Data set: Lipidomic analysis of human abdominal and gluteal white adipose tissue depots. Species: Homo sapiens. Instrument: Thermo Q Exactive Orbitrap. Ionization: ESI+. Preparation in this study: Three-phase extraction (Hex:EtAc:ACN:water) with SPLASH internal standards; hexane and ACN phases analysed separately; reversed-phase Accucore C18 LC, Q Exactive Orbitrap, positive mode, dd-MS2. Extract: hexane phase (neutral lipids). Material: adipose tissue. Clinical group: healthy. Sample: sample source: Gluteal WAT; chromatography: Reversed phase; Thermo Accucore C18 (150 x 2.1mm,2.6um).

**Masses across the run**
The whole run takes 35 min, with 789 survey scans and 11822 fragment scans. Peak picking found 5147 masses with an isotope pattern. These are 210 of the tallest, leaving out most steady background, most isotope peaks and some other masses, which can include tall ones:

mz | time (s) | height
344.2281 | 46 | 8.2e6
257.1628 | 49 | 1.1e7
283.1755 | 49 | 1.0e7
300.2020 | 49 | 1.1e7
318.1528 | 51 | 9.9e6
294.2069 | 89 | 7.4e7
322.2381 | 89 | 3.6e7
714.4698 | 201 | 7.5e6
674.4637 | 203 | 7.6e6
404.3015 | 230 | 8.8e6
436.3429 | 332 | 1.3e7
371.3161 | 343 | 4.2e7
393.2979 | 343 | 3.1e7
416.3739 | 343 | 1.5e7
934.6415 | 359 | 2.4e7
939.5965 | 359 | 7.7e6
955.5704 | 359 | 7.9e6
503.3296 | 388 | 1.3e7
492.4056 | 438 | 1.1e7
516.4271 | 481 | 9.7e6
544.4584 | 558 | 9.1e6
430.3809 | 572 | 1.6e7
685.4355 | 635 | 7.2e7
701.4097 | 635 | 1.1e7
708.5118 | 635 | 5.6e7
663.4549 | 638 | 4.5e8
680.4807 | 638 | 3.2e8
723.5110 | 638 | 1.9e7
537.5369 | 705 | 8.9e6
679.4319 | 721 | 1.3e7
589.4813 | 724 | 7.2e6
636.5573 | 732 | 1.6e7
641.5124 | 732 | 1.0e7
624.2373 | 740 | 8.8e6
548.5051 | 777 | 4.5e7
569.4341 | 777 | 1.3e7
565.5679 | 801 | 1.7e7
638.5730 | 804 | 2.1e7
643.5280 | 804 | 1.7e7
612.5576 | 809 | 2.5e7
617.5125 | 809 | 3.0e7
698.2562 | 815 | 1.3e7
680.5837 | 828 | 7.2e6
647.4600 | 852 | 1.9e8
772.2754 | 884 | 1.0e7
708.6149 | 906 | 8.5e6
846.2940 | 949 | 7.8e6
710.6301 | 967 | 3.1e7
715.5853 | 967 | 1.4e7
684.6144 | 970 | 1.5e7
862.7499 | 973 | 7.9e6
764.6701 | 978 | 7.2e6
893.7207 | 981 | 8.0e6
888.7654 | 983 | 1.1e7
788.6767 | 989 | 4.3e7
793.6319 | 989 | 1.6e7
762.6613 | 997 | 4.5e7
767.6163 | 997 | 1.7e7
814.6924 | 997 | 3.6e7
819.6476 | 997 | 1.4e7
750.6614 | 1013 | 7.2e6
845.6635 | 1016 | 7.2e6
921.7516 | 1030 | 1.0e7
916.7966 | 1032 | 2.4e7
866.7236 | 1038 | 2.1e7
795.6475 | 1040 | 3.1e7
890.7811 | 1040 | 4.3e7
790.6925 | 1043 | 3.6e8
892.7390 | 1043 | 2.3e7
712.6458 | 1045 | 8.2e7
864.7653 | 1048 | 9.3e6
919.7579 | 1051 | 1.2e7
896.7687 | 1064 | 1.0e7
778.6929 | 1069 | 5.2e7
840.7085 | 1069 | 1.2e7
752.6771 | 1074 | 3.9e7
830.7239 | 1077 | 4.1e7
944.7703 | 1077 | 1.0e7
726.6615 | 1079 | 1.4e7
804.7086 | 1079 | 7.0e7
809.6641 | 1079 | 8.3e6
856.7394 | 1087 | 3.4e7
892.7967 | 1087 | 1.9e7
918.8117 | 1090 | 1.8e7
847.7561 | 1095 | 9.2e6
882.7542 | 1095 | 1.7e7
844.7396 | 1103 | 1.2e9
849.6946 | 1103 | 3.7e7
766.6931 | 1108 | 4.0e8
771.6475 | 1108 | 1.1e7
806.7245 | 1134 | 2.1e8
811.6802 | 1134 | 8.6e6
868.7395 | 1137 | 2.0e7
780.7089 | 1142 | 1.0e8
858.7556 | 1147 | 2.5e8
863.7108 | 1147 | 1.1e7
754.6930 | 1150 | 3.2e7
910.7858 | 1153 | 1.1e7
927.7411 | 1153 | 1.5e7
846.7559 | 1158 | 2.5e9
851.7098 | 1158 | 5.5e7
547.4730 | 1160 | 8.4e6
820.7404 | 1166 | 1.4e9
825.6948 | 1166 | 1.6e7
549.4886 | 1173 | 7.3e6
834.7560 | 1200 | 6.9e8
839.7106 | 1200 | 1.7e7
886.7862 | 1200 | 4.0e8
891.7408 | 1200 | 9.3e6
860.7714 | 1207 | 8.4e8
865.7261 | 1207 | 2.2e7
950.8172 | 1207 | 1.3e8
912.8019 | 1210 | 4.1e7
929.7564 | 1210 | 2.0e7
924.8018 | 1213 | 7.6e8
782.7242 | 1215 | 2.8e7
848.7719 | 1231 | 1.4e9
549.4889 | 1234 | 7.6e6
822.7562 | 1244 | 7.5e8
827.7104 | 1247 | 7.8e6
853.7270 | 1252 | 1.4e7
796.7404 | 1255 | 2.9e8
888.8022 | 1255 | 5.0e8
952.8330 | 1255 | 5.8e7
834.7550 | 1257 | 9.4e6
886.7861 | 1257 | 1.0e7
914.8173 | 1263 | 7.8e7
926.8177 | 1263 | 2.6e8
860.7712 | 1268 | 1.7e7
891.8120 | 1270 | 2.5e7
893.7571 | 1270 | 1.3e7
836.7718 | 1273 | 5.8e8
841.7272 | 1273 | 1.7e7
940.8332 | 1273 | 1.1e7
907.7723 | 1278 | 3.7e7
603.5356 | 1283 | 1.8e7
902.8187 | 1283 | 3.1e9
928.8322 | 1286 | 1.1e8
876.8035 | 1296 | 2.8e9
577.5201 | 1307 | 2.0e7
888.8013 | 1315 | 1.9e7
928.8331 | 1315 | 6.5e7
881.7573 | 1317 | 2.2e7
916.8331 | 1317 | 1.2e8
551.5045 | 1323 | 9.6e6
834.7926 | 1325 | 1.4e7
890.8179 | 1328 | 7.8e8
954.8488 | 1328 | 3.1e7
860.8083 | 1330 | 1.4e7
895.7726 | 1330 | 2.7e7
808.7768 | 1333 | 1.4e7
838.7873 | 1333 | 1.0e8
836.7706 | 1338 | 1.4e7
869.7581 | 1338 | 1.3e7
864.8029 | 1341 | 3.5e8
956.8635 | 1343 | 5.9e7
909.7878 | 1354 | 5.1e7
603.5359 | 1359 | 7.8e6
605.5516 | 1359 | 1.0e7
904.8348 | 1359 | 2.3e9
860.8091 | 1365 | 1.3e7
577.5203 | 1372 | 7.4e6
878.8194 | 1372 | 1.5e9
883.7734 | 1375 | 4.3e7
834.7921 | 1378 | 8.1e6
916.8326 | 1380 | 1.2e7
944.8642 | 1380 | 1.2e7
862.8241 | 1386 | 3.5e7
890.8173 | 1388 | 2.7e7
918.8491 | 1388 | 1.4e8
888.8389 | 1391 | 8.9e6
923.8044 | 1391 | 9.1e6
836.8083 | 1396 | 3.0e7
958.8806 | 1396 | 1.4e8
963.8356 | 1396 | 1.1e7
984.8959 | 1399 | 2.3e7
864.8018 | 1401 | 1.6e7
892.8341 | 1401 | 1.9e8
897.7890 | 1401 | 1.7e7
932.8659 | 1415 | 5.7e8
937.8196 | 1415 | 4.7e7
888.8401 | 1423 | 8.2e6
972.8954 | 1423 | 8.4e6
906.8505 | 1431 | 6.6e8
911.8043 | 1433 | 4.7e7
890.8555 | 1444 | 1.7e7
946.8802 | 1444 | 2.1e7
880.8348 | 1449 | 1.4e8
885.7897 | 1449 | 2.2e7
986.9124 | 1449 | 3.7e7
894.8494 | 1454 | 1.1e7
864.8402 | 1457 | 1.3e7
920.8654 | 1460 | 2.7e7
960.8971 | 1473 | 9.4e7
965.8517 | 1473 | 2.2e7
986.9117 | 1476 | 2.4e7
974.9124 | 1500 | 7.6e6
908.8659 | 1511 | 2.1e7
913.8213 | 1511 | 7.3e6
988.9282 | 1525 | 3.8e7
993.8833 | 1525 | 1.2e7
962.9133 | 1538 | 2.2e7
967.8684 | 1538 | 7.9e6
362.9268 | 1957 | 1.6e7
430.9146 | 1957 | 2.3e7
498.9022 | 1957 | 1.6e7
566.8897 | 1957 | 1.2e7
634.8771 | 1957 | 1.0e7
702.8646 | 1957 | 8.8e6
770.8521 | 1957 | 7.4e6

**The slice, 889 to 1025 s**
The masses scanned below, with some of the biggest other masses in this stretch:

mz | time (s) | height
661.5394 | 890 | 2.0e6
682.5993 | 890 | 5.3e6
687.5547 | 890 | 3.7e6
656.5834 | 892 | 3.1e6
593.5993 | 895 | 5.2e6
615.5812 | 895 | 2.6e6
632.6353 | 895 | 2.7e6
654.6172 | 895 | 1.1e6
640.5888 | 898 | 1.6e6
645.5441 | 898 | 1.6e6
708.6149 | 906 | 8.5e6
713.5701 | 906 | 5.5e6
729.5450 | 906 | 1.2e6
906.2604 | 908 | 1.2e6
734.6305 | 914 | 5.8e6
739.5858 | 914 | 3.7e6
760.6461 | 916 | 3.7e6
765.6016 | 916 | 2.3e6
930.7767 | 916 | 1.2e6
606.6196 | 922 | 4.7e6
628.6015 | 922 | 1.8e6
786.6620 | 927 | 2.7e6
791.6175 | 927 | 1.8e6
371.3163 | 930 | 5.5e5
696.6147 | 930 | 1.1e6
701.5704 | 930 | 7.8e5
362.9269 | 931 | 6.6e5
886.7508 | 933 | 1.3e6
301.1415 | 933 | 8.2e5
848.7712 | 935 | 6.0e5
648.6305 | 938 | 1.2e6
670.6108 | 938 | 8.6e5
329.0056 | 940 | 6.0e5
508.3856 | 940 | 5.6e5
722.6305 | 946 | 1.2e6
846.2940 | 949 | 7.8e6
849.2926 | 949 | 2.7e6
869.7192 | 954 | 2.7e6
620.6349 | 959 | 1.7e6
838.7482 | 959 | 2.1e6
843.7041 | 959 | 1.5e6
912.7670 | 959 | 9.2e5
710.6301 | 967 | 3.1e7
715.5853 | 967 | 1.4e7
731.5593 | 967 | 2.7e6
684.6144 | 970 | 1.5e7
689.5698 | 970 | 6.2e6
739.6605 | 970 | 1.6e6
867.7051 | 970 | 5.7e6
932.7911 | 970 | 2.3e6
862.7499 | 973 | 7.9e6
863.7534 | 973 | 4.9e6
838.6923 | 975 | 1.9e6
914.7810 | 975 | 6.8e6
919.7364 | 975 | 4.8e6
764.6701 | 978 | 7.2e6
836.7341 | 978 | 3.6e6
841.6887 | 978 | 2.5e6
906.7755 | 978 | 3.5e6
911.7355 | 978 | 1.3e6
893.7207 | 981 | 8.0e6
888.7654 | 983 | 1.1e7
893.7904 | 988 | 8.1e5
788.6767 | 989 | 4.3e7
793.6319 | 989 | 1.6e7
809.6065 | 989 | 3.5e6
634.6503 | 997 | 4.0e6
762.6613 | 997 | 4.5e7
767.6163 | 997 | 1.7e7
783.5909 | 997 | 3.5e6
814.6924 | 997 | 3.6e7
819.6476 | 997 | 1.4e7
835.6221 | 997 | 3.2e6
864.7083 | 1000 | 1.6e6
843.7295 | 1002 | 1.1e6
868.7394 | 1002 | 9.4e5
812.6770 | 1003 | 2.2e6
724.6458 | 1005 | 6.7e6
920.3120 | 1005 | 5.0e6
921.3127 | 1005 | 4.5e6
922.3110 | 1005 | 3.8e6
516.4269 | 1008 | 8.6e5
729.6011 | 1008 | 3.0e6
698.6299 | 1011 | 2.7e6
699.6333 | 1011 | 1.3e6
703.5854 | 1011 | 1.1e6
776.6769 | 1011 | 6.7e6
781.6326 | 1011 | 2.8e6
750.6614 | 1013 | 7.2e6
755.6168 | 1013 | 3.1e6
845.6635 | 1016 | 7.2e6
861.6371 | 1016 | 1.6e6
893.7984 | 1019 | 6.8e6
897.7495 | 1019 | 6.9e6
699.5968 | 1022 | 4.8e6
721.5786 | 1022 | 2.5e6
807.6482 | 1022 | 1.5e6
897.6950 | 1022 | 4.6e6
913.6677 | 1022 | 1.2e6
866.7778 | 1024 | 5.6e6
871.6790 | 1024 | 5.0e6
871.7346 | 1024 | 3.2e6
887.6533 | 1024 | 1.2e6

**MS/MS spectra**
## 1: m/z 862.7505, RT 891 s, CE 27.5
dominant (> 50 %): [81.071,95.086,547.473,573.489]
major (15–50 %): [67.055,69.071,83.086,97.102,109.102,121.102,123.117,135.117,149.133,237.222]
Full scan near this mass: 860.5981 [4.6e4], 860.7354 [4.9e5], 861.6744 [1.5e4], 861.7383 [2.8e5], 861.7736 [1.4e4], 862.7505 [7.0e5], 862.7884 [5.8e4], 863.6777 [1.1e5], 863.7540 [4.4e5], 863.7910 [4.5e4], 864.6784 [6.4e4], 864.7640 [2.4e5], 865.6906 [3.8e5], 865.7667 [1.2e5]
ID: Best ion formula, uncertain: C53H100NO7+.
Annotated peaks: 67.055 = C5H7+; 69.071 = C5H9+; 81.071 = C6H9+; 83.086 = C6H11+; 95.086 = C7H11+; 97.102 = C7H13+; 109.102 = C8H13+; 237.222 = C16H29O+; 547.473 = C35H63O4+; 573.489 = C37H65O4+

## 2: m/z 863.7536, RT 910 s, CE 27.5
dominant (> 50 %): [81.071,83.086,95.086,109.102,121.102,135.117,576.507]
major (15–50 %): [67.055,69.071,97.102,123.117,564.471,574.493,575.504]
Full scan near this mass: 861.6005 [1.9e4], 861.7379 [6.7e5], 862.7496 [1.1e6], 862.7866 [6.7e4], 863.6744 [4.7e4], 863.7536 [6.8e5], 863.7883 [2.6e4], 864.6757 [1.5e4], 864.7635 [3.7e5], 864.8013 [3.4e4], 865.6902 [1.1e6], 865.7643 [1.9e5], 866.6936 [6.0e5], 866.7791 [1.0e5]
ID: Best ion formula, uncertain: C53H100NO7+.

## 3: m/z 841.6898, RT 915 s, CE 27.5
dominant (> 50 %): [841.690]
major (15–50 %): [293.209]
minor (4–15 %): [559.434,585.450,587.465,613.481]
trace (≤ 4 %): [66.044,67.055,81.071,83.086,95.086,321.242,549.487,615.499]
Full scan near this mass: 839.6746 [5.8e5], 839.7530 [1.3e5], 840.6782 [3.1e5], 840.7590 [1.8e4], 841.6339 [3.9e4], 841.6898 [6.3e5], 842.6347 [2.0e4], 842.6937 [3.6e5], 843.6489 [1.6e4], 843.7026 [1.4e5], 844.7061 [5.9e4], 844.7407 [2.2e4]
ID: Best ion formula, uncertain: C51H94NaO7+.
Annotated peaks: 67.055 = C5H7+; 81.071 = C6H9+; 83.086 = C6H11+; 95.086 = C7H11+; 293.209 = C16H30NaO3+; 321.242 = C18H34NaO3+; 549.487 = C33H66NaO4+; 559.434 = C33H60NaO5+; 585.450 = C35H62NaO5+; 613.481 = C37H66NaO5+; 615.499 = C37H68NaO5+; 841.690 = C51H94NaO7+ (precursor)

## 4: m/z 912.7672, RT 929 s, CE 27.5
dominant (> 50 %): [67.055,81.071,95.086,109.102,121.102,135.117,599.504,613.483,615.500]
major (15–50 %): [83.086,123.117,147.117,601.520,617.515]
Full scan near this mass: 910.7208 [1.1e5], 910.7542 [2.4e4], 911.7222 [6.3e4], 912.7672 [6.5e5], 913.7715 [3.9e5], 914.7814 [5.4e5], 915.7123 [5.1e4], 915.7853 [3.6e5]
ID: Best ion formula, uncertain: C57H102NO7+.
Annotated peaks: 67.055 = C5H7+; 81.071 = C6H9+; 83.086 = C6H11+; 95.086 = C7H11+; 109.102 = C8H13+; 147.117 = C11H15+; 599.504 = C39H67O4+; 601.520 = C39H69O4+; 613.483 = C39H65O5+; 615.500 = C39H67O5+; 617.515 = C39H69O5+

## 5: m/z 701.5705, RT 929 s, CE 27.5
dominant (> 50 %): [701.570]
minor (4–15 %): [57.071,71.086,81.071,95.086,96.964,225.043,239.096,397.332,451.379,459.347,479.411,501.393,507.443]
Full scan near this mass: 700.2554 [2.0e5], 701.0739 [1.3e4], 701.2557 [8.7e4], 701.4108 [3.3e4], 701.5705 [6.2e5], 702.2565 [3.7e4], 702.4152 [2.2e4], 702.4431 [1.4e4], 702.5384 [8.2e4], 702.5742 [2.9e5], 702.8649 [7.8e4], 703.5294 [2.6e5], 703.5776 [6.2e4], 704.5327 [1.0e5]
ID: Composition C42H78NaO6+; not identified further. This ion alone may not settle the call. Confidence 0.91.
Annotated peaks: 57.071 = C4H9+; 71.086 = C5H11+; 81.071 = C6H9+; 95.086 = C7H11+; 459.347 = C27H48NaO4+; 501.393 = C30H54NaO4+; 701.570 = C42H78NaO6+ (precursor)

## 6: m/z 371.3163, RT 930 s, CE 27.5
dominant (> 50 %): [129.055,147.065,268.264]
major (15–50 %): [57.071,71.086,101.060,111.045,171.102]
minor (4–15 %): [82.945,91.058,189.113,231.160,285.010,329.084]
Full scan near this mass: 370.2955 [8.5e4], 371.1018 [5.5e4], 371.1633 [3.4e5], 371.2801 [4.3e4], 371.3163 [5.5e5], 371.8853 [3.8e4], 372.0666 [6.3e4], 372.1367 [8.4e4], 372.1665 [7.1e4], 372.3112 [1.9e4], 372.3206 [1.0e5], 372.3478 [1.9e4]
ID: [M+H]+ of C22H42O4; best candidate, uncertain: Di(2-ethylhexyl) adipate, CCCCC(CC)COC(=O)CCCCC(=O)OCC(CC)CCCC. Confidence 0.67. Likely class: Fatty Acyls.
Possible structures for C22H42O4 [M+H]+ (probability): Di(2-ethylhexyl) adipate, CCCCC(CC)COC(=O)CCCCC(=O)OCC(CC)CCCC, p=0.67; Dioctyl adipate, CCCCCCCCOC(=O)CCCCC(=O)OCCCCCCCC, p=0.08; none of these, p=0.25
Annotated peaks: 57.071 = C4H9+; 71.086 = C5H11+; 101.060 = C5H9O2+; 111.045 = C6H7O2+; 129.055 = C6H9O3+; 147.065 = C6H11O4+; 171.102 = C9H15O3+; 189.113 = C9H17O4+; 231.160 = C12H23O4+

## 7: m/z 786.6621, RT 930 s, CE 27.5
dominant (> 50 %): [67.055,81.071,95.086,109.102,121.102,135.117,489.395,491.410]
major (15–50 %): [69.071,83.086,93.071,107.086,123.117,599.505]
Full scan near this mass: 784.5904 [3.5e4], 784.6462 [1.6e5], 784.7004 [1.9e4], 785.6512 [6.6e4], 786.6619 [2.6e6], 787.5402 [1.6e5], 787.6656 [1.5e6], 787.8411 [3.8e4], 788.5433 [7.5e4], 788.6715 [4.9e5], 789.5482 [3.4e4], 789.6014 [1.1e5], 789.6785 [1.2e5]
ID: Lipid: TG 46:5 (C49H84O6, [M+NH4]+). Only the total of carbons and double bonds is known.
Annotated peaks: 67.055 = C5H7+; 69.071 = C5H9+; 81.071 = C6H9+; 83.086 = C6H11+; 93.071 = C7H9+; 95.086 = C7H11+; 107.086 = C8H11+; 109.102 = C8H13+; 489.395 = C31H53O4+; 491.410 = C31H55O4+; 599.505 = C39H67O4+

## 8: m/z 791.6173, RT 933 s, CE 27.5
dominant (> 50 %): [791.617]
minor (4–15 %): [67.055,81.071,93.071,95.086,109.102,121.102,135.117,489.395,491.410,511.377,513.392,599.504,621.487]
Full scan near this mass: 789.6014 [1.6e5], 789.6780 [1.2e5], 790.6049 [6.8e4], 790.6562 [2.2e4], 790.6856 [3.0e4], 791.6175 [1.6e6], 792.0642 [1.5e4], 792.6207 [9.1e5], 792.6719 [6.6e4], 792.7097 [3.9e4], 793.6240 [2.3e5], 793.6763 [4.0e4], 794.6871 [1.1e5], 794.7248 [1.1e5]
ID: Elutes with scan 7, and the two masses fit one molecule, C49H84O6, as [M+NH4]+ there and [M+Na]+ here. That would make the ion C49H84NaO6+.
Annotated peaks: 67.055 = C5H7+; 81.071 = C6H9+; 93.071 = C7H9+; 95.086 = C7H11+; 109.102 = C8H13+; 511.377 = C31H52NaO4+; 513.392 = C31H54NaO4+; 599.504 = C37H68NaO4+; 621.487 = C39H66NaO4+; 791.617 = C49H84NaO6+ (precursor)

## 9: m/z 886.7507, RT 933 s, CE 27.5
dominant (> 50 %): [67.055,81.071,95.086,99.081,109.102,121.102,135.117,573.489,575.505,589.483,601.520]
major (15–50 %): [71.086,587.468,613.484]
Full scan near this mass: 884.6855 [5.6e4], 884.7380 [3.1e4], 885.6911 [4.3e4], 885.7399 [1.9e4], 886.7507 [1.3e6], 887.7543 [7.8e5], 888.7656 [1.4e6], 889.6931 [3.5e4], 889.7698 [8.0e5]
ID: Best ion formula, uncertain: C55H100NO7+.
Annotated peaks: 67.055 = C5H7+; 71.086 = C5H11+; 81.071 = C6H9+; 95.086 = C7H11+; 99.081 = C6H11O+; 109.102 = C8H13+; 573.489 = C37H65O4+; 575.505 = C37H67O4+; 587.468 = C37H63O5+; 589.483 = C37H65O5+; 601.520 = C39H69O4+; 613.484 = C39H65O5+

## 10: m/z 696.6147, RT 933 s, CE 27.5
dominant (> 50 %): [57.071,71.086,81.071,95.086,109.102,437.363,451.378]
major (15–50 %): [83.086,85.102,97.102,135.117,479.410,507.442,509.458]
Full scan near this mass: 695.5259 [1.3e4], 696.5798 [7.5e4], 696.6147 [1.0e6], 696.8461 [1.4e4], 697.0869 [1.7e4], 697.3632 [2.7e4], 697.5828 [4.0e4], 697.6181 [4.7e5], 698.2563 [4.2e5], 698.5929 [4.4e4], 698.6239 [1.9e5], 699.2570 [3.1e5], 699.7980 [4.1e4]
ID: Level 3: TG 39:1 | C42H78O6 | [M+NH4]+. Only the total of carbons and double bonds is known.
Annotated peaks: 57.071 = C4H9+; 71.086 = C5H11+; 81.071 = C6H9+; 83.086 = C6H11+; 85.102 = C6H13+; 95.086 = C7H11+; 97.102 = C7H13+; 109.102 = C8H13+; 437.363 = C27H49O4+; 479.410 = C30H55O4+; 507.442 = C32H59O4+; 509.458 = C32H61O4+

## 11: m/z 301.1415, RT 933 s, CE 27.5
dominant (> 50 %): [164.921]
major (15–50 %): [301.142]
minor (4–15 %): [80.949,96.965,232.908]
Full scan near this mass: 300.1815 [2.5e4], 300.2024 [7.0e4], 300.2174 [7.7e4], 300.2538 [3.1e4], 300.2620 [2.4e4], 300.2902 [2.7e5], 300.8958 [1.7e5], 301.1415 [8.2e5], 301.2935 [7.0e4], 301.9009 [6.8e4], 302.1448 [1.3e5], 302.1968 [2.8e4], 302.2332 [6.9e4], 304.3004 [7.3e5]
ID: Composition C16H22NaO4+; not identified further. This ion alone may not settle the call. Some main peaks are unassigned, so the spectrum may be mixed.

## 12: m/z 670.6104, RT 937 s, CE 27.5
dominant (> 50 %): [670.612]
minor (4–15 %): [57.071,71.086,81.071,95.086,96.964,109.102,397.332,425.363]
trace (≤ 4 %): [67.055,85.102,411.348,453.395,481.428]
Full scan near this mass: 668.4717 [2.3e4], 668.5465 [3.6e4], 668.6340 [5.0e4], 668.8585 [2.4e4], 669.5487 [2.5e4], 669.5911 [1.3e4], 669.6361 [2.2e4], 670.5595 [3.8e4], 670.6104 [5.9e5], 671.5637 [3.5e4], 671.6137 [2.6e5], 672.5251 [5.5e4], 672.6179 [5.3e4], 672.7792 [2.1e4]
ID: Probably Cer 42:2;O2, C42H81NO3, as [M+Na]+. This ion alone may not settle the call. Confidence 0.78.
Annotated peaks: 57.071 = C4H9+; 67.055 = C5H7+; 71.086 = C5H11+; 81.071 = C6H9+; 85.102 = C6H13+; 95.086 = C7H11+; 109.102 = C8H13+; 670.612 = C42H81NNaO3+ (precursor)

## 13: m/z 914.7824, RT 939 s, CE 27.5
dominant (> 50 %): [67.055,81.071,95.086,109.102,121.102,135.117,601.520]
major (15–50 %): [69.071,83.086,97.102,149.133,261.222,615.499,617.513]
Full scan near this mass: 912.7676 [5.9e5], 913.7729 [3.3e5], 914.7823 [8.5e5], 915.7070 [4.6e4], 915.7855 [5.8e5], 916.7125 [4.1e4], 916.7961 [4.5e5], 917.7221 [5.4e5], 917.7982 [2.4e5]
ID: C57H104NO7+; most likely C57H100O7 as [M+NH4]+. No structure assigned. Confidence 0.94. Likely class: Glycerolipids.
Annotated peaks: 67.055 = C5H7+; 69.071 = C5H9+; 81.071 = C6H9+; 83.086 = C6H11+; 95.086 = C7H11+; 97.102 = C7H13+; 109.102 = C8H13+; 261.222 = C18H29O+; 601.520 = C39H69O4+

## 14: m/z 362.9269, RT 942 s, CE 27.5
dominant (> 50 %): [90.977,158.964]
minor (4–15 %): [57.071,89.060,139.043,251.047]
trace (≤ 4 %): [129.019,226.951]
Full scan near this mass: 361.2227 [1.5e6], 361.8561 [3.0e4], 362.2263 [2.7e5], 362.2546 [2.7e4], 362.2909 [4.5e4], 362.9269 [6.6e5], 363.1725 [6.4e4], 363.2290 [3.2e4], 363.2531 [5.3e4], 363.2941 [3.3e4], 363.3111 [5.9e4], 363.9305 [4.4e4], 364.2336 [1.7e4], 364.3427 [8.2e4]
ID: Likely salt cluster ion. Confidence 0.94.

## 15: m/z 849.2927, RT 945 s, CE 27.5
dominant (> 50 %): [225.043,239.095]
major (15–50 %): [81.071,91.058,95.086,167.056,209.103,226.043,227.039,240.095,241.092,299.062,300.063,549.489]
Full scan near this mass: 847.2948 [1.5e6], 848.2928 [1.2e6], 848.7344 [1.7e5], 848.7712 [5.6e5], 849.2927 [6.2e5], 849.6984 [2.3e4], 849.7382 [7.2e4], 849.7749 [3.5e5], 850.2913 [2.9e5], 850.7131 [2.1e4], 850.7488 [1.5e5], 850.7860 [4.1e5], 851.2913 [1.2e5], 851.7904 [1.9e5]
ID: Low-mass fragments fit 95.086 C7H11+, 81.071 C6H9+.

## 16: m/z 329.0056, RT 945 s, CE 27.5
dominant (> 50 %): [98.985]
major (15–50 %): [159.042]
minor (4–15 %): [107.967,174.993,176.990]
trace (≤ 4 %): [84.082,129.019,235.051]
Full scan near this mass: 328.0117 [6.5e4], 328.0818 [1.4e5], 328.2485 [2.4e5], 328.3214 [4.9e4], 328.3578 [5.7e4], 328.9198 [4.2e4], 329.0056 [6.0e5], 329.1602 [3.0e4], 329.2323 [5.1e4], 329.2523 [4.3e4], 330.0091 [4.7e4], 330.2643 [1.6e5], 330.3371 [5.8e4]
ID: Best ion formula, uncertain: C9H19Cl3O4P+. The selected precursor is its M+2 isotope peak.

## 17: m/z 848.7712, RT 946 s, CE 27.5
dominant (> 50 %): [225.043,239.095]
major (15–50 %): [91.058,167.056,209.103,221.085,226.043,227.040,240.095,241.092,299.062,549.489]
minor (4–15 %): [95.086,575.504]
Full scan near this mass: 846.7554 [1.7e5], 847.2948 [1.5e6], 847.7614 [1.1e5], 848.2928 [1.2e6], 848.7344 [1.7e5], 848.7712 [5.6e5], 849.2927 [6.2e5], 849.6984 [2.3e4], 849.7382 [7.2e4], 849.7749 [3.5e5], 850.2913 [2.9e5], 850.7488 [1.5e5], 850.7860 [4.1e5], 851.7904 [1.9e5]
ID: Composition C53H102NO6+; not identified further. The spectrum may be mixed.

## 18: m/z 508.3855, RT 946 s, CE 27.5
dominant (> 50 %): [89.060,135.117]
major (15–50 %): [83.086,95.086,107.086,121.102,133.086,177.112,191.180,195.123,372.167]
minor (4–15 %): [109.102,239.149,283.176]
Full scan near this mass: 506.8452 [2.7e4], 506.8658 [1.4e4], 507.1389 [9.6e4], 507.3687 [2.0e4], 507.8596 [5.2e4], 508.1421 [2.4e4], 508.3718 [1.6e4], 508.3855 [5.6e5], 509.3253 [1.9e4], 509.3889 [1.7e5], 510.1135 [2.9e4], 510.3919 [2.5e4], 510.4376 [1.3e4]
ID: C26H54NO8+; most likely C26H50O8 as [M+NH4]+. No structure assigned. Confidence 0.77.
Annotated peaks: 83.086 = C6H11+; 89.060 = C4H9O2+; 95.086 = C7H11+; 107.086 = C8H11+; 109.102 = C8H13+; 133.086 = C6H13O3+; 177.112 = C8H17O4+; 191.180 = C14H23+; 195.123 = C8H19O5+; 239.149 = C10H23O6+; 283.176 = C12H27O7+

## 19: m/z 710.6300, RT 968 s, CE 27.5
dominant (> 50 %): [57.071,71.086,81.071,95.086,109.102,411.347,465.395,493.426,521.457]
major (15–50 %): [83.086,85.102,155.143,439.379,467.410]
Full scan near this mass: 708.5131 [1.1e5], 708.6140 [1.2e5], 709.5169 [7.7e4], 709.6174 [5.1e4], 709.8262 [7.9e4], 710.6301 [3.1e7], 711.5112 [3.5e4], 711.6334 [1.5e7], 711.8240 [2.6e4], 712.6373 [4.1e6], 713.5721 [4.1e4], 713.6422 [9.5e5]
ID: [M+NH4]+ of TG 40:1, C43H80O6 (rule-based lipid annotation). Only the total of carbons and double bonds is known.
Annotated peaks: 57.071 = C4H9+; 71.086 = C5H11+; 81.071 = C6H9+; 83.086 = C6H11+; 85.102 = C6H13+; 95.086 = C7H11+; 109.102 = C8H13+; 155.143 = C10H19O+; 411.347 = C25H47O4+; 439.379 = C27H51O4+; 465.395 = C29H53O4+; 467.410 = C29H55O4+; 493.426 = C31H57O4+; 521.457 = C33H61O4+

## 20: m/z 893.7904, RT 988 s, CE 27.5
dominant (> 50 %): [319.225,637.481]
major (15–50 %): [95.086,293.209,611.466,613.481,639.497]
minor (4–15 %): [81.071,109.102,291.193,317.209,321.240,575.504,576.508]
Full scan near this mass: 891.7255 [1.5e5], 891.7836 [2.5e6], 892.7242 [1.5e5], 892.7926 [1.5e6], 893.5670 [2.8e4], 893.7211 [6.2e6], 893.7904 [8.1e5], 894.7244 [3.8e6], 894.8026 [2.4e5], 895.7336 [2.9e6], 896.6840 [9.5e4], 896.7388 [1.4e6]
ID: Low-mass fragments fit 109.102 C8H13+, 95.086 C7H11+, 81.071 C6H9+. The spectrum may be mixed.

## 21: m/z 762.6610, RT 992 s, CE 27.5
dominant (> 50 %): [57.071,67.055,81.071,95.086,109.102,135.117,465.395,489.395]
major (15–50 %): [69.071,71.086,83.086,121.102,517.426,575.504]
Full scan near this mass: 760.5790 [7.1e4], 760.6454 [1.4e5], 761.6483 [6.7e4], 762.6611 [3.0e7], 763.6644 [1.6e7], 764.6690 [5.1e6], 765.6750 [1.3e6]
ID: [M+NH4]+ of TG 44:3, C47H84O6 (rule-based lipid annotation).
Annotated peaks: 57.071 = C4H9+; 67.055 = C5H7+; 69.071 = C5H9+; 71.086 = C5H11+; 81.071 = C6H9+; 83.086 = C6H11+; 95.086 = C7H11+; 109.102 = C8H13+; 465.395 = C29H53O4+; 489.395 = C31H53O4+; 517.426 = C33H57O4+; 575.504 = C37H67O4+

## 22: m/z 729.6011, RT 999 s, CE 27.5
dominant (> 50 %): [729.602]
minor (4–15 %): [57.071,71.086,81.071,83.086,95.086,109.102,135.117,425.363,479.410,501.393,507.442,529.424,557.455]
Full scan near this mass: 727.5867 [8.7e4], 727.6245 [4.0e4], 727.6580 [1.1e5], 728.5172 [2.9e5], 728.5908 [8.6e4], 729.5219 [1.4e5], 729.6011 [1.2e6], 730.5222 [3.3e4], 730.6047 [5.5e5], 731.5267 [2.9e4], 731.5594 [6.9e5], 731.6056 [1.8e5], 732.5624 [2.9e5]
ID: Best ion formula, uncertain: C44H82NaO6+.
Annotated peaks: 57.071 = C4H9+; 71.086 = C5H11+; 81.071 = C6H9+; 83.086 = C6H11+; 95.086 = C7H11+; 109.102 = C8H13+; 425.363 = C24H50NaO4+; 501.393 = C30H54NaO4+; 529.424 = C32H58NaO4+; 557.455 = C34H62NaO4+; 729.602 = C44H82NaO6+ (precursor)

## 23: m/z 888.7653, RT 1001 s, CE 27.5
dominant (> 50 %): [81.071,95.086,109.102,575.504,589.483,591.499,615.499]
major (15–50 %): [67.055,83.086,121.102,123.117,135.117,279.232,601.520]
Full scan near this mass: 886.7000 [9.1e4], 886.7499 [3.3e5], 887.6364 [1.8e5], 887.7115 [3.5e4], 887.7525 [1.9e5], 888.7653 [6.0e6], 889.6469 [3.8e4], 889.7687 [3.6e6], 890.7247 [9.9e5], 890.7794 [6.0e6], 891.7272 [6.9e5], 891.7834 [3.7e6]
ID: Best ion formula, uncertain: C55H102NO7+.
Annotated peaks: 67.055 = C5H7+; 81.071 = C6H9+; 83.086 = C6H11+; 95.086 = C7H11+; 109.102 = C8H13+; 575.504 = C37H67O4+; 591.499 = C37H67O5+

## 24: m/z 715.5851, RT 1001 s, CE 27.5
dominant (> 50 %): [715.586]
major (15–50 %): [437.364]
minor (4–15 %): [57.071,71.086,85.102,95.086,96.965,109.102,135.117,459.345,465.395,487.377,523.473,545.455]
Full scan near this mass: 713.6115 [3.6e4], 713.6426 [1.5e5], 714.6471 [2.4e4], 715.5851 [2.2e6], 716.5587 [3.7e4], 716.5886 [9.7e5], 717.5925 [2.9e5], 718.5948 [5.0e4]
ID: This mass peaks at the same time as that of scan 19, and together they fit one molecule, C43H80O6, as [M+NH4]+ there and [M+Na]+ here. So this ion is probably C43H80NaO6+.
Annotated peaks: 57.071 = C4H9+; 71.086 = C5H11+; 85.102 = C6H13+; 95.086 = C7H11+; 109.102 = C8H13+; 487.377 = C29H52NaO4+; 545.455 = C33H62NaO4+; 715.586 = C43H80NaO6+ (precursor)

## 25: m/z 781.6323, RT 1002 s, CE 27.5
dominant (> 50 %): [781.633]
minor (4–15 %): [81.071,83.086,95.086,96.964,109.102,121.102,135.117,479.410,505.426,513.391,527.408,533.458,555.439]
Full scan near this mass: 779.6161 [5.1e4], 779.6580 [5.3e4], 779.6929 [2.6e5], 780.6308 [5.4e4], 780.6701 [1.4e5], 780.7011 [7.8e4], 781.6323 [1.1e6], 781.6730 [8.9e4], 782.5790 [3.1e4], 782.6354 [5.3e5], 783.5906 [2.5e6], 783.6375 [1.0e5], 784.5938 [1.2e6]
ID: Best ion formula, uncertain: C48H86NaO6+.
Annotated peaks: 81.071 = C6H9+; 83.086 = C6H11+; 95.086 = C7H11+; 109.102 = C8H13+; 479.410 = C28H56NaO4+; 527.408 = C32H56NaO4+; 781.633 = C48H86NaO6+ (precursor)

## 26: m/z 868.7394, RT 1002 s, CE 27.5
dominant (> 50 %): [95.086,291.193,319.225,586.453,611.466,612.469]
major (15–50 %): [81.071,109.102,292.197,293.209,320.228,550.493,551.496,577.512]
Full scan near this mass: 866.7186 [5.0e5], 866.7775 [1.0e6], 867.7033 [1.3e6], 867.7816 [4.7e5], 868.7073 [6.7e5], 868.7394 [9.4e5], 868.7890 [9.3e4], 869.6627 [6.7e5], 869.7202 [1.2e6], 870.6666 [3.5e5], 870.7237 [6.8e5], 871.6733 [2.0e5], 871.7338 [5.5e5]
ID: Best ion formula, uncertain: C55H98NO6+.

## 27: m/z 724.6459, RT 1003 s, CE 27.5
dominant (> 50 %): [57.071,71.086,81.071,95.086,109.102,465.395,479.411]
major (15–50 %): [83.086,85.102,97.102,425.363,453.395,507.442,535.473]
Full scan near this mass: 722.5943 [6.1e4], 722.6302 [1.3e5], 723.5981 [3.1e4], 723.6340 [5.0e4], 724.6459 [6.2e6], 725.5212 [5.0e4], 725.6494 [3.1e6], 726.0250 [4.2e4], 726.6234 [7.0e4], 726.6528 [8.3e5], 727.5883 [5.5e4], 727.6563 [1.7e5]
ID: triacylglycerol; TG 41:1; C44H82O6; [M+NH4]+.
Annotated peaks: 57.071 = C4H9+; 71.086 = C5H11+; 81.071 = C6H9+; 83.086 = C6H11+; 85.102 = C6H13+; 95.086 = C7H11+; 97.102 = C7H13+; 109.102 = C8H13+; 425.363 = C26H49O4+; 453.395 = C28H53O4+; 465.395 = C29H53O4+; 479.411 = C30H55O4+; 507.442 = C32H59O4+; 535.473 = C34H63O4+

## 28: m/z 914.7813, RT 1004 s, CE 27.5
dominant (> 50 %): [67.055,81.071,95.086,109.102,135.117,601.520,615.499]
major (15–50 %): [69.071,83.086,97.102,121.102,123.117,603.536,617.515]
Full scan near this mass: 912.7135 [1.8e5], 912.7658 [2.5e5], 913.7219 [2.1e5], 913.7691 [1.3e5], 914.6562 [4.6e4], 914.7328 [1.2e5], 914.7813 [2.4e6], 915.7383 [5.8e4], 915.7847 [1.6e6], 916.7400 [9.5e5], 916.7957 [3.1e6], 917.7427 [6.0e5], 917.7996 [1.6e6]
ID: Best ion formula, uncertain: C57H104NO7+.
Annotated peaks: 67.055 = C5H7+; 69.071 = C5H9+; 81.071 = C6H9+; 83.086 = C6H11+; 95.086 = C7H11+; 97.102 = C7H13+; 109.102 = C8H13+; 601.520 = C39H69O4+; 603.536 = C39H71O4+; 615.499 = C39H67O5+; 617.515 = C39H69O5+

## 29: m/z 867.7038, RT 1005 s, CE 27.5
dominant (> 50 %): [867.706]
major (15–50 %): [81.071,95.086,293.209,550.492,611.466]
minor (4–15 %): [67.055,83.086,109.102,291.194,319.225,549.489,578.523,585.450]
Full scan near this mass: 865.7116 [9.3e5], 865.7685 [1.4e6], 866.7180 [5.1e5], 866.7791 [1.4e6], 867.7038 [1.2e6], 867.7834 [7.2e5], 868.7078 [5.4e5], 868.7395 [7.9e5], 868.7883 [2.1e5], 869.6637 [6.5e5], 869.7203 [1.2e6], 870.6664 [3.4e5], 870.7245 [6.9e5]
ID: Best ion formula, uncertain: C53H96NaO7+.
Annotated peaks: 67.055 = C5H7+; 81.071 = C6H9+; 83.086 = C6H11+; 95.086 = C7H11+; 109.102 = C8H13+; 291.194 = C16H28NaO3+; 293.209 = C16H30NaO3+; 319.225 = C18H32NaO3+; 585.450 = C35H62NaO5+; 611.466 = C37H64NaO5+; 867.706 = C53H96NaO7+ (precursor)

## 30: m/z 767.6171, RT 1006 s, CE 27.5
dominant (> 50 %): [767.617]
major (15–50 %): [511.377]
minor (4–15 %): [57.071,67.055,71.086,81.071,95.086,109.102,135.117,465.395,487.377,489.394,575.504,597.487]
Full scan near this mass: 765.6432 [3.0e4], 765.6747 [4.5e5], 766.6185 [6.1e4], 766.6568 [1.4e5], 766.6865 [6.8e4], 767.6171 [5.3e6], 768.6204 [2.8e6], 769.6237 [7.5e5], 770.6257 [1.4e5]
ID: This mass peaks at the same time as that of scan 21, and together they fit one molecule, C47H84O6, as [M+NH4]+ there and [M+Na]+ here. The ion is then C47H84NaO6+.
Annotated peaks: 57.071 = C4H9+; 67.055 = C5H7+; 71.086 = C5H11+; 81.071 = C6H9+; 95.086 = C7H11+; 109.102 = C8H13+; 487.377 = C29H52NaO4+; 489.394 = C29H54NaO4+; 511.377 = C31H52NaO4+; 597.487 = C37H66NaO4+; 767.617 = C47H84NaO6+ (precursor)

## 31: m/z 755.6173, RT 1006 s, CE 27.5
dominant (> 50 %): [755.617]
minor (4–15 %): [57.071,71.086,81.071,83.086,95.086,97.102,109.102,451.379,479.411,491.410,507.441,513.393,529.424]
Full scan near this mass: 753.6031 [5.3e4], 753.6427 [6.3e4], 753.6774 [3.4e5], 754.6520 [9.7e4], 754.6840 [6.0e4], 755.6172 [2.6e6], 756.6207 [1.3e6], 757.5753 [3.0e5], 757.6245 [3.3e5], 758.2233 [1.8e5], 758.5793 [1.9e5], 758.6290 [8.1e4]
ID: C46H84NaO6+; most likely C46H84O6 as [M+Na]+. No structure assigned. Confidence 0.90. Likely class: Glycerolipids.
Annotated peaks: 57.071 = C4H9+; 71.086 = C5H11+; 81.071 = C6H9+; 83.086 = C6H11+; 95.086 = C7H11+; 97.102 = C7H13+; 109.102 = C8H13+; 491.410 = C29H56NaO4+; 513.393 = C31H54NaO4+; 529.424 = C32H58NaO4+; 755.617 = C46H84NaO6+ (precursor)

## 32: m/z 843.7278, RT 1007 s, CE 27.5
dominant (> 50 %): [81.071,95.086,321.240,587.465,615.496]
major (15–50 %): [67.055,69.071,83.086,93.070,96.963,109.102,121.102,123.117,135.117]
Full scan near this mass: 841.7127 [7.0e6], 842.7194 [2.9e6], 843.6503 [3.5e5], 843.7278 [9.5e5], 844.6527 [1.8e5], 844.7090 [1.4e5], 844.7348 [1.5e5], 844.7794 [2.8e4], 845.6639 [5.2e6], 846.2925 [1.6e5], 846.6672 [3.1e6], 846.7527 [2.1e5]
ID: Low-mass fragments fit 109.102 C8H13+, 95.086 C7H11+, 93.070 C7H9+, 83.086 C6H11+, 81.071 C6H9+, 69.071 C5H9+, 67.055 C5H7+.

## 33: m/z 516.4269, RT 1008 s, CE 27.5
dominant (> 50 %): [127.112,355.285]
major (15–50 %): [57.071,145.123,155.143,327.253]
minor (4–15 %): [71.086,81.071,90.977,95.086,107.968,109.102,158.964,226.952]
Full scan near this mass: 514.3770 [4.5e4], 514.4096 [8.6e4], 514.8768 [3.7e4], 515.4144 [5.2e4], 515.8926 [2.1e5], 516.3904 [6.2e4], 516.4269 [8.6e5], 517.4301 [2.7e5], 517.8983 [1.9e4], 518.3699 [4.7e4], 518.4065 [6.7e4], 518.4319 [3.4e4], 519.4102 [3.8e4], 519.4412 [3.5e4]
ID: Composition C29H58NO6+; not identified further. Confidence 1.00. Likely class: Glycerolipids.
Annotated peaks: 57.071 = C4H9+; 71.086 = C5H11+; 81.071 = C6H9+; 95.086 = C7H11+; 109.102 = C8H13+; 127.112 = C8H15O+; 145.123 = C8H17O2+; 155.143 = C10H19O+

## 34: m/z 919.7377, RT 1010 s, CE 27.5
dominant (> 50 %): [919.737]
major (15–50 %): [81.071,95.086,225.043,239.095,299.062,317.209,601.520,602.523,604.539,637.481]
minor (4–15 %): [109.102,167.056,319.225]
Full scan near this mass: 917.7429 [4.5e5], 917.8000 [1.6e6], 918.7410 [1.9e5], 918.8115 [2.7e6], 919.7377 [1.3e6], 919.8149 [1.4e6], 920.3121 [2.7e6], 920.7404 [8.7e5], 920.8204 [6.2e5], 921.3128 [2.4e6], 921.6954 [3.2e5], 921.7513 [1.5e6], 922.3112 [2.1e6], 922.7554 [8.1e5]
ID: This mass peaks at the same time as that of scan 13, and the two masses fit one molecule, C57H100O7, as [M+NH4]+ there and [M+Na]+ here. That would make the ion C57H100NaO7+.

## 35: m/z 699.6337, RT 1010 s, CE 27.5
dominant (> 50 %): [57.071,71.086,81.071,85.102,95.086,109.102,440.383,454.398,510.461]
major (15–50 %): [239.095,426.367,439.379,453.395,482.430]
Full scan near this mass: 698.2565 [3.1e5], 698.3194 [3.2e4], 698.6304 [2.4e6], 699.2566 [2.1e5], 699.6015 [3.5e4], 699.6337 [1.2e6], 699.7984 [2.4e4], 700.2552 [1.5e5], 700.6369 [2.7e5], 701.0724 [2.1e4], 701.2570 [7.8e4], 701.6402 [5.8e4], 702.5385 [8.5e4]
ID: Best ion formula, uncertain: C42H84NO6+.

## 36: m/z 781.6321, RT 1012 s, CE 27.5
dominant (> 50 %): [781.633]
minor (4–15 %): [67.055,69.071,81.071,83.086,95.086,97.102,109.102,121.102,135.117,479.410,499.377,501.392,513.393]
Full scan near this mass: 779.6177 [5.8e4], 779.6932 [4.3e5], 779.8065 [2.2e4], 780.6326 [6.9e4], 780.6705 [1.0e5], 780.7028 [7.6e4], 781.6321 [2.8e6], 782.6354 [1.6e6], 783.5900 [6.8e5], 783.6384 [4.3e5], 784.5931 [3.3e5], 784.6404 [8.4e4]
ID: Best ion formula, uncertain: C48H86NaO6+.
Annotated peaks: 67.055 = C5H7+; 69.071 = C5H9+; 81.071 = C6H9+; 83.086 = C6H11+; 95.086 = C7H11+; 97.102 = C7H13+; 109.102 = C8H13+; 499.377 = C30H52NaO4+; 501.392 = C30H54NaO4+; 513.393 = C31H54NaO4+; 781.633 = C48H86NaO6+ (precursor)

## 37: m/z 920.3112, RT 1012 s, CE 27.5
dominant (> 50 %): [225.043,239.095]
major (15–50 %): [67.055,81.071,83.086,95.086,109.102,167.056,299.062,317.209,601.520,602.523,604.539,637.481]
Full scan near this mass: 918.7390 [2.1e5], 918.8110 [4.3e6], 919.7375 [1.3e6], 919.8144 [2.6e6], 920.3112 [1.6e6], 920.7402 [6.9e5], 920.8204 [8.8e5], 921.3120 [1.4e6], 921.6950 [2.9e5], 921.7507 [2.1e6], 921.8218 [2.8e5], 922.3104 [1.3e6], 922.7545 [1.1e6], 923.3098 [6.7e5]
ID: Likely siloxane background ion. This scan alone may not settle the call. Confidence 0.93. The spectrum may be mixed.

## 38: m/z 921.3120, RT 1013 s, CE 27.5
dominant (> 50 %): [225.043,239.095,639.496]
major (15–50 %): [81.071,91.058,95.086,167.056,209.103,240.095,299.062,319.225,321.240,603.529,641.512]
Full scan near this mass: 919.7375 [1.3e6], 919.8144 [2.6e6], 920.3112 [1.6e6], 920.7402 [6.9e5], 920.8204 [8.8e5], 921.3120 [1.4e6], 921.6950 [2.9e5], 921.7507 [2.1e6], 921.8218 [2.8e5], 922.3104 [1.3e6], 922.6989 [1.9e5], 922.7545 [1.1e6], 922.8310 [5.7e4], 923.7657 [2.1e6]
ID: Likely siloxane background ion. This scan alone may not settle the call. Confidence 0.93. The spectrum may be mixed.

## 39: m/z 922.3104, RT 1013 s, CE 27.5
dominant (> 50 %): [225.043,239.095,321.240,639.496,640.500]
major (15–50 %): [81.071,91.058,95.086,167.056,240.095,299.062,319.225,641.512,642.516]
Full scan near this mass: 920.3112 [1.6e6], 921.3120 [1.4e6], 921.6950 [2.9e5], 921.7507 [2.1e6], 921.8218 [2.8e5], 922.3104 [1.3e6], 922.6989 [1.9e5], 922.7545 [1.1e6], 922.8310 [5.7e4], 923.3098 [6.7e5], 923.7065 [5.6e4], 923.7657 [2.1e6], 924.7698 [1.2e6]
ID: Likely siloxane background ion. This scan alone may not settle the call. Confidence 0.93. The spectrum may be mixed.

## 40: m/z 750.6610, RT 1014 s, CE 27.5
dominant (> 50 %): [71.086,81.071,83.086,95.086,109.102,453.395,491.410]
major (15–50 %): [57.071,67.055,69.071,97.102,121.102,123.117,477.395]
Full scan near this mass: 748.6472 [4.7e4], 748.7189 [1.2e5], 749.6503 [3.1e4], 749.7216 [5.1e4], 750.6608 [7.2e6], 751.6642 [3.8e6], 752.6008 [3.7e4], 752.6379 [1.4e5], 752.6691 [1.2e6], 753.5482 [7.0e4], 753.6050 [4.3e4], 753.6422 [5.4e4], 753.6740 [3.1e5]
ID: Comes out with scan 31, and together they fit one molecule, C46H84O6, as [M+Na]+ there and [M+NH4]+ here. triacylglycerol; TG 43:2; C46H84O6; [M+NH4]+. Only the total of carbons and double bonds is known.
Annotated peaks: 57.071 = C4H9+; 67.055 = C5H7+; 69.071 = C5H9+; 71.086 = C5H11+; 81.071 = C6H9+; 83.086 = C6H11+; 95.086 = C7H11+; 97.102 = C7H13+; 109.102 = C8H13+; 453.395 = C28H53O4+; 477.395 = C30H53O4+; 491.410 = C31H55O4+

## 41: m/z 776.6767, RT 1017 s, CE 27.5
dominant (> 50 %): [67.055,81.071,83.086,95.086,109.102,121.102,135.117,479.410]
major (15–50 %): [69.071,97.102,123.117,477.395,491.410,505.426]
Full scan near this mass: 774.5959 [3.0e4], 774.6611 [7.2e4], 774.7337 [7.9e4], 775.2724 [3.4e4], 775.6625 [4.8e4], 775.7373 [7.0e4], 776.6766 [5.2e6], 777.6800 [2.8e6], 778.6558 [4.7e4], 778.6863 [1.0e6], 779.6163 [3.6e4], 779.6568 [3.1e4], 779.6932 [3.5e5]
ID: [M+NH4]+ of TG 45:3, C48H86O6 (rule-based lipid annotation).
Annotated peaks: 67.055 = C5H7+; 69.071 = C5H9+; 81.071 = C6H9+; 83.086 = C6H11+; 95.086 = C7H11+; 97.102 = C7H13+; 109.102 = C8H13+; 477.395 = C30H53O4+; 479.410 = C30H55O4+; 491.410 = C31H55O4+; 505.426 = C32H57O4+

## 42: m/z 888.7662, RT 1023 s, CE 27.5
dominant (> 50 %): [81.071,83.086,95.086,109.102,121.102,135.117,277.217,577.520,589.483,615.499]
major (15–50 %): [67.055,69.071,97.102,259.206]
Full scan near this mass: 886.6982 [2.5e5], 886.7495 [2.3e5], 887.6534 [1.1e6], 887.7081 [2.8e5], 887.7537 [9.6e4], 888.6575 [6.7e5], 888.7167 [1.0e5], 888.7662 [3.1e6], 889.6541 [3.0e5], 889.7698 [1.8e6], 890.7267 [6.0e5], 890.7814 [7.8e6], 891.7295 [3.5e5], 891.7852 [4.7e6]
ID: Composition C55H102NO7+; not identified further. Confidence 0.92. Likely class: Glycerolipids.
Annotated peaks: 67.055 = C5H7+; 69.071 = C5H9+; 81.071 = C6H9+; 83.086 = C6H11+; 95.086 = C7H11+; 97.102 = C7H13+; 109.102 = C8H13+; 259.206 = C18H27O+; 277.217 = C18H29O2+; 577.520 = C37H69O4+; 589.483 = C37H65O5+; 615.499 = C39H67O5+

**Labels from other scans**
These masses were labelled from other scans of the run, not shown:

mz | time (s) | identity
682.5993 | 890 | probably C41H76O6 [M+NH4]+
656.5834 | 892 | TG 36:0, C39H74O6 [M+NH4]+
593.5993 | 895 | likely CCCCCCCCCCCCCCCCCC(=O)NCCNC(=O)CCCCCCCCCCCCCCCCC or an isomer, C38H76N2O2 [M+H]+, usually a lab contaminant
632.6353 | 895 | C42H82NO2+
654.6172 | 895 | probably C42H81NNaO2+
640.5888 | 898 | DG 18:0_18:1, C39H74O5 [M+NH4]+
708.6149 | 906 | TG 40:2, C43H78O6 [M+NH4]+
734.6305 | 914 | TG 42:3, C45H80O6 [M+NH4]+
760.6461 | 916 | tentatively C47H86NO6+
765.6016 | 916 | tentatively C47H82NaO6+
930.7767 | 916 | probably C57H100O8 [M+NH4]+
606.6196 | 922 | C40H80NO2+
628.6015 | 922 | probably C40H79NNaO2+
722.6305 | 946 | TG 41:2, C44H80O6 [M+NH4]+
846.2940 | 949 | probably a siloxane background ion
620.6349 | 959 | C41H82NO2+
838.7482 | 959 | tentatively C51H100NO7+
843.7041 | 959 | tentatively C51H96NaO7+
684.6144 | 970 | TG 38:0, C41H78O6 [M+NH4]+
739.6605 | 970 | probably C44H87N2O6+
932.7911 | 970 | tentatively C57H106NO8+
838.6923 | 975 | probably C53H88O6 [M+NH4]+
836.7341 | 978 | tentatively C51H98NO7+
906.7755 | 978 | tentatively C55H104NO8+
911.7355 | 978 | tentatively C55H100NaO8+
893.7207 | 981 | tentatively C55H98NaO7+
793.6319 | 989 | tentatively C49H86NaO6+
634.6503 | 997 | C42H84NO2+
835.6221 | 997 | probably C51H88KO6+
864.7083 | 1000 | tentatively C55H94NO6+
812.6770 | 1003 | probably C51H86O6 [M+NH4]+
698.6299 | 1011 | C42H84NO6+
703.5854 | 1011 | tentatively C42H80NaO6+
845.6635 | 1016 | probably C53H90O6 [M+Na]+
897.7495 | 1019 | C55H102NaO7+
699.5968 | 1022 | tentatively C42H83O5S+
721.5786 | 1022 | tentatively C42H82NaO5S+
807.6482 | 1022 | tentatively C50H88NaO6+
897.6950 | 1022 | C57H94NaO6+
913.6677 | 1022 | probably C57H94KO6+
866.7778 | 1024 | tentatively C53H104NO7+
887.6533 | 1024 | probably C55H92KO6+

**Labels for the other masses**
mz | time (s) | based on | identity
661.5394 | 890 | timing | probably [M+Na]+ of the molecule that gives 656.5834 (TG 36:0)
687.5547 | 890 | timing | probably [M+Na]+ of the molecule that gives 682.5993 (C41H76O6)
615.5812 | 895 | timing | probably [M+Na]+ of the molecule that gives 593.5993 (C38H76N2O2), usually a lab contaminant
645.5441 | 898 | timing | probably [M+Na]+ of the molecule that gives 640.5888 (DG 18:0_18:1)
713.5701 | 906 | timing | probably [M+Na]+ of the molecule that gives 708.6149 (TG 40:2)
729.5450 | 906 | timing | probably [M+K]+ of the molecule that gives 708.6149 (TG 40:2)
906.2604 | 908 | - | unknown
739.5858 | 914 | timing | probably [M+Na]+ of the molecule that gives 734.6305 (TG 42:3)
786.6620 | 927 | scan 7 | TG 46:5, C49H84O6 [M+NH4]+
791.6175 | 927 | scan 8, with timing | probably [M+Na]+ of the molecule that gives 786.6620 (TG 46:5)
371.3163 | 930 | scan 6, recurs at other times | tentatively Di(2-ethylhexyl) adipate, C22H42O4 [M+H]+, usually a lab contaminant (perhaps background, or a peak's tail)
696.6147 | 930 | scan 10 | TG 39:1, C42H78O6 [M+NH4]+
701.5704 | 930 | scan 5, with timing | probably [M+Na]+ of the molecule that gives 696.6147 (TG 39:1)
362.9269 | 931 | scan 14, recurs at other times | probably a salt cluster ion (perhaps background, or a peak's tail)
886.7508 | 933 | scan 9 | tentatively C55H100NO7+
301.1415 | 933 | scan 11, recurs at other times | probably C16H22NaO4+ (the spectrum may be mixed) (perhaps background, or a peak's tail)
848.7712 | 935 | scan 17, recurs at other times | probably C53H102NO6+ (the spectrum may be mixed) (perhaps background, or a peak's tail)
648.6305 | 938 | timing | probably [M+H]+ of the molecule that gives 670.6108 (likely Cer 42:2;O2)
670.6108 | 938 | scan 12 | likely Cer 42:2;O2, C42H81NO3 [M+Na]+
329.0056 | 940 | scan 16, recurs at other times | perhaps an isotope peak of C9H19Cl3O4P+ (perhaps background, or a peak's tail)
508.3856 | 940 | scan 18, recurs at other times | probably C26H50O8 [M+NH4]+ (perhaps background, or a peak's tail)
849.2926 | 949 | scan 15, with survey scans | probably an isotope peak of 846.2940
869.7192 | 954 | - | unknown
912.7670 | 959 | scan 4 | tentatively C57H102NO7+
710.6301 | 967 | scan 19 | TG 40:1, C43H80O6 [M+NH4]+
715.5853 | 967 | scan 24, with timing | probably [M+Na]+ of the molecule that gives 710.6301 (TG 40:1)
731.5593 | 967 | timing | probably [M+K]+ of the molecule that gives 710.6301 (TG 40:1)
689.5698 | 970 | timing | probably [M+Na]+ of the molecule that gives 684.6144 (TG 38:0)
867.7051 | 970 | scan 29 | tentatively C53H96NaO7+
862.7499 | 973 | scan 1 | tentatively C53H100NO7+
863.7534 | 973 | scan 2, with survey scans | probably an isotope peak of 862.7499
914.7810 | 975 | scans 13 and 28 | probably C57H100O7 [M+NH4]+
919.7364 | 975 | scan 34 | tentatively C57H100NaO7+ (the spectrum may be mixed)
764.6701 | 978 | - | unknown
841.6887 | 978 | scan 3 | tentatively C51H94NaO7+
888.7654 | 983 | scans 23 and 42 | tentatively C55H102NO7+
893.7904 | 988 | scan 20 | unknown
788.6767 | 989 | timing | probably [M+NH4]+ of the molecule that gives 793.6319 (tentatively C49H86O6)
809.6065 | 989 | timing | probably [M+K]+ of the molecule that gives 793.6319 (tentatively C49H86O6)
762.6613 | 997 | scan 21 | TG 44:3, C47H84O6 [M+NH4]+
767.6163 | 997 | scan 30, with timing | probably [M+Na]+ of the molecule that gives 762.6613 (TG 44:3)
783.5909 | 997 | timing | probably [M+K]+ of the molecule that gives 762.6613 (TG 44:3)
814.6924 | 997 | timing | probably [M+NH4]+ of the molecule that gives 835.6221 (C51H88O6)
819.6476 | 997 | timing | probably [M+Na]+ of the molecule that gives 835.6221 (C51H88O6)
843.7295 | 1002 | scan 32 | unknown
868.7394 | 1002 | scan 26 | tentatively C55H98NO6+
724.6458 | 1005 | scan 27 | TG 41:1, C44H82O6 [M+NH4]+
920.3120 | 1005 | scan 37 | probably a siloxane background ion
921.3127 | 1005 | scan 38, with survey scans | probably an isotope peak of 920.3120
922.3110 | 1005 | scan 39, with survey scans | probably an isotope peak of 920.3120
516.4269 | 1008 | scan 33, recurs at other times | C29H58NO6+ (perhaps background, or a peak's tail)
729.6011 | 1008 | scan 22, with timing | probably [M+Na]+ of the molecule that gives 724.6458 (TG 41:1)
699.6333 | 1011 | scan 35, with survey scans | probably an isotope peak of 698.6299
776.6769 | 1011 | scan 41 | TG 45:3, C48H86O6 [M+NH4]+
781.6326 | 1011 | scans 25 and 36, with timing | probably [M+Na]+ of the molecule that gives 776.6769 (TG 45:3)
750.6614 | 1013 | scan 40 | TG 43:2, C46H84O6 [M+NH4]+
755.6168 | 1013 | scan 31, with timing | probably [M+Na]+ of the molecule that gives 750.6614 (TG 43:2)
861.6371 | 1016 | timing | probably [M+K]+ of the molecule that gives 845.6635 (C53H90O6)
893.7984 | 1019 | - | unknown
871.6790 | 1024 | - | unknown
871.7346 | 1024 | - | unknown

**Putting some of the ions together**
- At 890 s, 2 masses probably come from one molecule, C41H76O6: 682.5993 [M+NH4]+ and 687.5547 [M+Na]+.
- At 892 s, 2 masses probably come from one molecule, TG 36:0 (C39H74O6): 656.5834 [M+NH4]+ and 661.5394 [M+Na]+.
- At 895 s, 2 masses probably come from one molecule, likely CCCCCCCCCCCCCCCCCC(=O)NCCNC(=O)CCCCCCCCCCCCCCCCC or an isomer (C38H76N2O2), usually a lab contaminant: 593.5993 [M+H]+ and 615.5812 [M+Na]+.
- At 898 s, 2 masses probably come from one molecule, DG 18:0_18:1 (C39H74O5): 640.5888 [M+NH4]+ and 645.5441 [M+Na]+.
- At 906 s, 3 masses probably come from one molecule, TG 40:2 (C43H78O6): 708.6149 [M+NH4]+, 713.5701 [M+Na]+ and 729.5450 [M+K]+.
- At 914 s, 2 masses probably come from one molecule, TG 42:3 (C45H80O6): 734.6305 [M+NH4]+ and 739.5858 [M+Na]+.
- At 927 s, 2 masses probably come from one molecule, TG 46:5 (C49H84O6): 786.6620 [M+NH4]+ and 791.6175 [M+Na]+.
- At 930 s, 2 masses probably come from one molecule, TG 39:1 (C42H78O6): 696.6147 [M+NH4]+ and 701.5704 [M+Na]+.
- At 938 s, 2 masses probably come from one molecule, likely Cer 42:2;O2 (C42H81NO3): 670.6108 [M+Na]+ and 648.6305 [M+H]+.
- At 967 s, 3 masses probably come from one molecule, TG 40:1 (C43H80O6): 710.6301 [M+NH4]+, 715.5853 [M+Na]+ and 731.5593 [M+K]+.
- At 970 s, 2 masses probably come from one molecule, TG 38:0 (C41H78O6): 684.6144 [M+NH4]+ and 689.5698 [M+Na]+.
- At 989 s, 3 masses probably come from one molecule, C49H86O6: 793.6319 [M+Na]+, 788.6767 [M+NH4]+ and 809.6065 [M+K]+.
- At 997 s, 3 masses probably come from one molecule, TG 44:3 (C47H84O6): 762.6613 [M+NH4]+, 767.6163 [M+Na]+ and 783.5909 [M+K]+.
- At 997 s, 3 masses probably come from one molecule, C51H88O6: 835.6221 [M+K]+, 819.6476 [M+Na]+ and 814.6924 [M+NH4]+.
- At 1005 s, 2 masses probably come from one molecule, TG 41:1 (C44H82O6): 724.6458 [M+NH4]+ and 729.6011 [M+Na]+.
- At 1011 s, 2 masses probably come from one molecule, TG 45:3 (C48H86O6): 776.6769 [M+NH4]+ and 781.6326 [M+Na]+.
- At 1013 s, 2 masses probably come from one molecule, TG 43:2 (C46H84O6): 750.6614 [M+NH4]+ and 755.6168 [M+Na]+.
- At 1016 s, 2 masses probably come from one molecule, C53H90O6: 845.6635 [M+Na]+ and 861.6371 [M+K]+.